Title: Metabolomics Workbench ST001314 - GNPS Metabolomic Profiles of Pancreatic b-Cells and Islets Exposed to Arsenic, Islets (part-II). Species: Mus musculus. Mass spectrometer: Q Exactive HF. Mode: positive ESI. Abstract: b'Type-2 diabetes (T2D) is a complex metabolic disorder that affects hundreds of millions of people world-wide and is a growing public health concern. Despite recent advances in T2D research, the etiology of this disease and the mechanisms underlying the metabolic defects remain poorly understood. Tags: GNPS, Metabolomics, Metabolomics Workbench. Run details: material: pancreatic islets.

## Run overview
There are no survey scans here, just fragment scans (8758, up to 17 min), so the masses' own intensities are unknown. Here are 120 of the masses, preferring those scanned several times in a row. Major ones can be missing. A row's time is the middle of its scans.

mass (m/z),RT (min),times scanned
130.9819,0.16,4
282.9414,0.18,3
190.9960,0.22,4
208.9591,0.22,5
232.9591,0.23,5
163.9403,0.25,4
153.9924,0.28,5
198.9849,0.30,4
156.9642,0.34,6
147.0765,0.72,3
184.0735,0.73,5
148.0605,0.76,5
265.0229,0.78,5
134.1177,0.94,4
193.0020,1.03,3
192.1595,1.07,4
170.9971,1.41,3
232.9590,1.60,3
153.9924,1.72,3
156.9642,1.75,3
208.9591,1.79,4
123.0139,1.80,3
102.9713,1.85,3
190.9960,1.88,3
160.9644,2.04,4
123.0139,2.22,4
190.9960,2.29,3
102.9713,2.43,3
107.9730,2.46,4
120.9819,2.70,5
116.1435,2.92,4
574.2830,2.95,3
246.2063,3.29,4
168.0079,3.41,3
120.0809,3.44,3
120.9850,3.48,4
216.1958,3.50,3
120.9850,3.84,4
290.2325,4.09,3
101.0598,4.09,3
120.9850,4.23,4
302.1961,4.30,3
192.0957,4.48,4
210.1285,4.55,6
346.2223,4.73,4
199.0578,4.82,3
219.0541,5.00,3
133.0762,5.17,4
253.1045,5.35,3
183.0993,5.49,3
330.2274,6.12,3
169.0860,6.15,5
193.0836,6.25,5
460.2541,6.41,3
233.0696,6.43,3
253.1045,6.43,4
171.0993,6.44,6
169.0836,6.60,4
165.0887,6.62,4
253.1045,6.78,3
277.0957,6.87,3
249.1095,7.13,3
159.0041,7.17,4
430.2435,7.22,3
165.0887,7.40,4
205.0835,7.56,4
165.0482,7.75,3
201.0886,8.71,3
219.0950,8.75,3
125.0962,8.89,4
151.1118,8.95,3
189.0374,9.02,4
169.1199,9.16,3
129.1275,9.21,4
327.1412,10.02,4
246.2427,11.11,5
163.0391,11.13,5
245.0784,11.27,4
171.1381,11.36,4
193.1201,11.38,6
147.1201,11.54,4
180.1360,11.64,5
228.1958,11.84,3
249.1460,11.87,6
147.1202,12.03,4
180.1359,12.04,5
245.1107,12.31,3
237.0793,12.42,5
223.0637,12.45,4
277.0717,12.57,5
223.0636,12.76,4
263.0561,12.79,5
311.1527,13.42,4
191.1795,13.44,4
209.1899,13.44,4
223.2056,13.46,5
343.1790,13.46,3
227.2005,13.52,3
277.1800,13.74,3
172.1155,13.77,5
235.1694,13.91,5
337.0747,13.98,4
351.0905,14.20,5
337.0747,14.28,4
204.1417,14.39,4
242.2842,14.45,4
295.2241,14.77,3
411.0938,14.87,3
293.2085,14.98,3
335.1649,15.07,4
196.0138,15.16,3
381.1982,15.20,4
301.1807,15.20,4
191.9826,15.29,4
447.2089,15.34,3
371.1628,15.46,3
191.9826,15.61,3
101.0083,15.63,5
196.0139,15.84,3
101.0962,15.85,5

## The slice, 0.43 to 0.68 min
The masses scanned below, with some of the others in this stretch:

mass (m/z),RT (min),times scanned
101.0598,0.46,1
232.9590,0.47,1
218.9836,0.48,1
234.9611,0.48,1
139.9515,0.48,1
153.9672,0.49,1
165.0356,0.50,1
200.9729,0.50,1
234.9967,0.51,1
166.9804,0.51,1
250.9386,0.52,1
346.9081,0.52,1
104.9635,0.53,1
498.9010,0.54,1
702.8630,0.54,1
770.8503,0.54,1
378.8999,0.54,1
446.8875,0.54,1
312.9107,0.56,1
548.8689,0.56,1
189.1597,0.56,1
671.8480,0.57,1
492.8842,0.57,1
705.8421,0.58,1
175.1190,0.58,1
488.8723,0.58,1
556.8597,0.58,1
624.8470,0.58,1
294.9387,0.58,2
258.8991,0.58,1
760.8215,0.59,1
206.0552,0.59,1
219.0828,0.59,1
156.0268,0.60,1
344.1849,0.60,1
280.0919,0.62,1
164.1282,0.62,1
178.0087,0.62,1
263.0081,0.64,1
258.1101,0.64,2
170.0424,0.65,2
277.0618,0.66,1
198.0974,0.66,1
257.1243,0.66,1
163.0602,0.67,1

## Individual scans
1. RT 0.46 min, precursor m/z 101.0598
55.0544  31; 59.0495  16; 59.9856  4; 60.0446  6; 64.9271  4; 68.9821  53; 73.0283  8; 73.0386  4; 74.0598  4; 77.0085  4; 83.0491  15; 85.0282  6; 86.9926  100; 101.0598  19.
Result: Peaks explained: 85.0282 C4H5O2+, 83.0491 C5H7O+, 73.0283 C3H5O2+, 59.0495 C3H7O+, 55.0544 C4H7+. C5H9O2+; most likely C5H8O2 as [M+H]+. No structure assigned. Some main peaks are unassigned, so the spectrum may be mixed.

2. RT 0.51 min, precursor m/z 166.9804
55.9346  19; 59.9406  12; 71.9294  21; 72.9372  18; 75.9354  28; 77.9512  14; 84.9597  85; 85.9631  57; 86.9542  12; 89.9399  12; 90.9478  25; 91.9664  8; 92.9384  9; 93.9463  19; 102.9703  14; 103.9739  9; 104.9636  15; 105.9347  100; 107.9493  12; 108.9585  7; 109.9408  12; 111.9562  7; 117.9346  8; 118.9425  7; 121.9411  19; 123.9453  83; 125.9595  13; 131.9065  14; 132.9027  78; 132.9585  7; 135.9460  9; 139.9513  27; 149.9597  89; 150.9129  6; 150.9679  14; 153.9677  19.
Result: Likely inorganic or metal-containing ion. Confidence 0.80.

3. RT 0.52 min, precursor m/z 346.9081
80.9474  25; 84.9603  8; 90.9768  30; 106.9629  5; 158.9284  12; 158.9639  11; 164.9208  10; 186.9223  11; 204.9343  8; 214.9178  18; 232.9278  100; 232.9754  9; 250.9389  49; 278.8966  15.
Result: Likely inorganic or metal-containing ion. Confidence 0.80.

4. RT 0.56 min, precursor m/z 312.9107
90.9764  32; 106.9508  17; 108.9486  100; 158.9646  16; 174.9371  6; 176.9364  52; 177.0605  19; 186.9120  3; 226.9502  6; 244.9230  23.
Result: Likely inorganic or metal-containing ion. Confidence 0.65.

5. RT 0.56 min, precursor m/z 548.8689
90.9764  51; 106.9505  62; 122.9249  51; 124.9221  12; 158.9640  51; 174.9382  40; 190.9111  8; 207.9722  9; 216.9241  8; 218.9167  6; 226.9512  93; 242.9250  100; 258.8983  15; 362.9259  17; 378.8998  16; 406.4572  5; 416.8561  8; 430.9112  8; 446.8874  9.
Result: Likely inorganic or metal-containing ion. Confidence 0.65.

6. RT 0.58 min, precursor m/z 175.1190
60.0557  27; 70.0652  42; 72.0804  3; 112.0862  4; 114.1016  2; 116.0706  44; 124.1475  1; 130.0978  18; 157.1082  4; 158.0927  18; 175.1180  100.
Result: Assigned product ions: 158.0927 C6H12N3O2+, 157.1082 C6H13N4O+, 130.0978 C5H12N3O+, 116.0706 C5H10NO2+, 112.0862 C5H10N3+, 70.0652 C4H8N+. Putatively Arginine (C6H14N4O2, [M+H]+): N=C(N)NCCCC(N)C(=O)O. Belongs to Carboxylic acids and derivatives.

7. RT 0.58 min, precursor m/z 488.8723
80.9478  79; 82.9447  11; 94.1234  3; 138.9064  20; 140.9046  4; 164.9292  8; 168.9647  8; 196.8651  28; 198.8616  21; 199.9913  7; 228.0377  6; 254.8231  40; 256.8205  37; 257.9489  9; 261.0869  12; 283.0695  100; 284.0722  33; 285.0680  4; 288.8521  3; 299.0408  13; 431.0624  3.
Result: Likely inorganic or metal-containing ion. This scan alone may not settle the call. Confidence 0.78.

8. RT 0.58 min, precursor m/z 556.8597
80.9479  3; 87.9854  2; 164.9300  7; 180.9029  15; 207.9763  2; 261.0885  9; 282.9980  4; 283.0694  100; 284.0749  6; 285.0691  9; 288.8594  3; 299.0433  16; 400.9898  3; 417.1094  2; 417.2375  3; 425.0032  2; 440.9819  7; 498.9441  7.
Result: Likely inorganic or metal-containing ion. This scan alone may not settle the call. Confidence 0.78.

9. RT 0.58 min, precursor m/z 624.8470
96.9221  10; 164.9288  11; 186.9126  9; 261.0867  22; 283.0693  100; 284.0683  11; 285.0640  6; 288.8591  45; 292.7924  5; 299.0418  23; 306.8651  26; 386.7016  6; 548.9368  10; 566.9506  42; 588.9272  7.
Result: Likely inorganic or metal-containing ion. Confidence 0.80.

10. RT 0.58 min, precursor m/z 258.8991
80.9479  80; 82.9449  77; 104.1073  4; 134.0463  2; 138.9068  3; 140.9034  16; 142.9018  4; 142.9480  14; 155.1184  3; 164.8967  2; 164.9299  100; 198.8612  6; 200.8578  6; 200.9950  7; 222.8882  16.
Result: Likely inorganic or metal-containing ion. Confidence 0.80.

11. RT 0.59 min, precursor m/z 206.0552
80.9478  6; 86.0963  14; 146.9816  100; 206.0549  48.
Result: Assigned product ions: 146.9816 C2H5NaO4P+, 86.0963 C5H12N+. Likely Phosphocholine, C[N+](C)(C)CCOP(=O)([O-])O (C5H14NO4P, [M+Na]+). Confidence 0.89. Likely class: Organic phosphoric acids and derivatives.
Ranked candidates for C5H14NO4P [M+Na]+: Phosphocholine, C[N+](C)(C)CCOP(=O)([O-])O 0.89; none of these 0.11

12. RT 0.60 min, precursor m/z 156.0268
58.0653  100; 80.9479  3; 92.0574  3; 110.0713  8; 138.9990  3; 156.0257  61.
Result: Ion formula probably C4H7NNaO4+. Some main peaks are unassigned, so the spectrum may be mixed.

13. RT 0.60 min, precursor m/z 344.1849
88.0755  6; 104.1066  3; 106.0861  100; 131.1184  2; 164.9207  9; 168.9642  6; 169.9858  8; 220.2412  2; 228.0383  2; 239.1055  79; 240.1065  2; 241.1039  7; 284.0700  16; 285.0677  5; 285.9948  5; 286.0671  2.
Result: No annotation.

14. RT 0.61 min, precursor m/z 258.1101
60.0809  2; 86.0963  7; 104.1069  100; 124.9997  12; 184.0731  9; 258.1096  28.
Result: Neutral losses: C3H6O2 (methyl acetate or propionic acid) to 184.0731. Characteristic ions: 184.0731 phosphocholine head group, 104.1069 choline, 60.0809 protonated trimethylamine. Putatively Glycero-3-phosphocholine (C8H20NO6P, [M+H]+): C[N+](C)(C)CCOP(=O)([O-])OCC(O)CO. Belongs to Lipids and lipid-like molecules / Glycerophospholipids.

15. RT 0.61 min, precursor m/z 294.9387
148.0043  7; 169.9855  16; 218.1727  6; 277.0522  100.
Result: Likely salt cluster ion. This scan alone may not settle the call. Confidence 0.78.

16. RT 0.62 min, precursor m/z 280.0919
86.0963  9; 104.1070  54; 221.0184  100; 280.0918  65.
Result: Comes out with scan 14, and the two masses fit one molecule, C8H20NO6P, as [M+H]+ there and [M+Na]+ here. Assigned product ions: 221.0184 C5H11NaO6P+, 104.1070 C5H14NO+, 86.0963 C5H12N+. Glycero-3-phosphocholine, C[N+](C)(C)CCOP(=O)([O-])OCC(O)CO; C8H20NO6P, [M+Na]+. No standard was run. Confidence 0.98. Likely class: Glycerophospholipids.
Ranked candidates for C8H20NO6P [M+Na]+: Glycero-3-phosphocholine, C[N+](C)(C)CCOP(=O)([O-])OCC(O)CO 0.98; none of these 0.02

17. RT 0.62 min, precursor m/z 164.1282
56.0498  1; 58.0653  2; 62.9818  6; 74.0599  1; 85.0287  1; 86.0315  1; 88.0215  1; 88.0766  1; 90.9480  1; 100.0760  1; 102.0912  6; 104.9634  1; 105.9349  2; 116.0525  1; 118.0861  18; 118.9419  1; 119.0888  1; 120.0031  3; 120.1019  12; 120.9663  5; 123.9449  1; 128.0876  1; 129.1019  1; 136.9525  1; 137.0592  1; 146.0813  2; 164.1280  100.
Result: Peaks explained: 120.1019 C5H14NO2+, 118.0861 C5H12NO2+, 102.0912 C5H12NO+, 88.0766 C4H10NO+, 85.0287 C4H5O2+, 58.0653 C3H8N+. C7H18NO3+; most likely C7H18NO3 as [M]+. No structure assigned. Confidence 0.85.
Ranked candidates for C7H18NO3 [M]+: tris(2-hydroxyethyl)-methylazanium, C[N+](CCO)(CCO)CCO 0.33; none of these 0.67

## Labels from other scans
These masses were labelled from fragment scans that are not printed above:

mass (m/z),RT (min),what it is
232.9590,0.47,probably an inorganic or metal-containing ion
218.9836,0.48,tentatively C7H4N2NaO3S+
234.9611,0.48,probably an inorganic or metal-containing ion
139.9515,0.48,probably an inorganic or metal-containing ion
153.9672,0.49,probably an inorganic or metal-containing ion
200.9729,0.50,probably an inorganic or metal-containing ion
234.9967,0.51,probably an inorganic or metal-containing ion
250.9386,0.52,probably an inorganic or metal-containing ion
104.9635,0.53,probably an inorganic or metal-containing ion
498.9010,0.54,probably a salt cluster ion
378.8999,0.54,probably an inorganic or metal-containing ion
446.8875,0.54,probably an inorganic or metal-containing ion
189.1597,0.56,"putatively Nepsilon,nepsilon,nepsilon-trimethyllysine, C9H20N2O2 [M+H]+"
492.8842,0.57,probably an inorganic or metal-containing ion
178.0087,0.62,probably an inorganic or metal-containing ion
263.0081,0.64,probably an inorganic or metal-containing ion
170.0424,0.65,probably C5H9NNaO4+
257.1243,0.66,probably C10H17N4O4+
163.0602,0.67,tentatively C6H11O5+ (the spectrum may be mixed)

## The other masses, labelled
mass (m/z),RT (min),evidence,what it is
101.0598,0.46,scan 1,probably C5H8O2 [M+H]+ (the spectrum may be mixed)
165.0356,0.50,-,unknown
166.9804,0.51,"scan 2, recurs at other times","probably an inorganic or metal-containing ion (perhaps background, or a peak's tail)"
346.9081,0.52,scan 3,probably an inorganic or metal-containing ion
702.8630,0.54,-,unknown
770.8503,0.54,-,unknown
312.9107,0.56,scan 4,probably an inorganic or metal-containing ion
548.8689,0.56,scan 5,probably an inorganic or metal-containing ion
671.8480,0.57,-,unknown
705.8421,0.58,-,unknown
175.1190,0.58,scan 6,"putatively Arginine, C6H14N4O2 [M+H]+"
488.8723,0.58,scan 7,probably an inorganic or metal-containing ion
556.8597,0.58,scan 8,probably an inorganic or metal-containing ion
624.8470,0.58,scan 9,probably an inorganic or metal-containing ion
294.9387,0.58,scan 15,probably a salt cluster ion
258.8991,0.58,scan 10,probably an inorganic or metal-containing ion
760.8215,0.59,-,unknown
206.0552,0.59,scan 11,"likely Phosphocholine, C5H14NO4P [M+Na]+"
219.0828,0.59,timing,probably [M+2Na-H]+ of the molecule that gives 175.1190 (putatively Arginine)
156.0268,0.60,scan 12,tentatively C4H7NNaO4+ (the spectrum may be mixed)
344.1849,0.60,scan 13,unknown
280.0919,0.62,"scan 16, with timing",probably [M+Na]+ of the molecule that gives 258.1101 (putatively Glycero-3-phosphocholine)
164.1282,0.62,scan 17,probably C7H18NO3 [M]+
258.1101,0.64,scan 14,"putatively Glycero-3-phosphocholine, C8H20NO6P [M+H]+"
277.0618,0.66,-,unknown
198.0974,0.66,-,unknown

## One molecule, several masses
- At 0.58 min, 2 masses probably come from one molecule, putatively Arginine (C6H14N4O2): 175.1190 [M+H]+ and 219.0828 [M+2Na-H]+.
- At 0.64 min, 2 masses probably come from one molecule, putatively Glycero-3-phosphocholine (C8H20NO6P): 258.1101 [M+H]+ and 280.0919 [M+Na]+.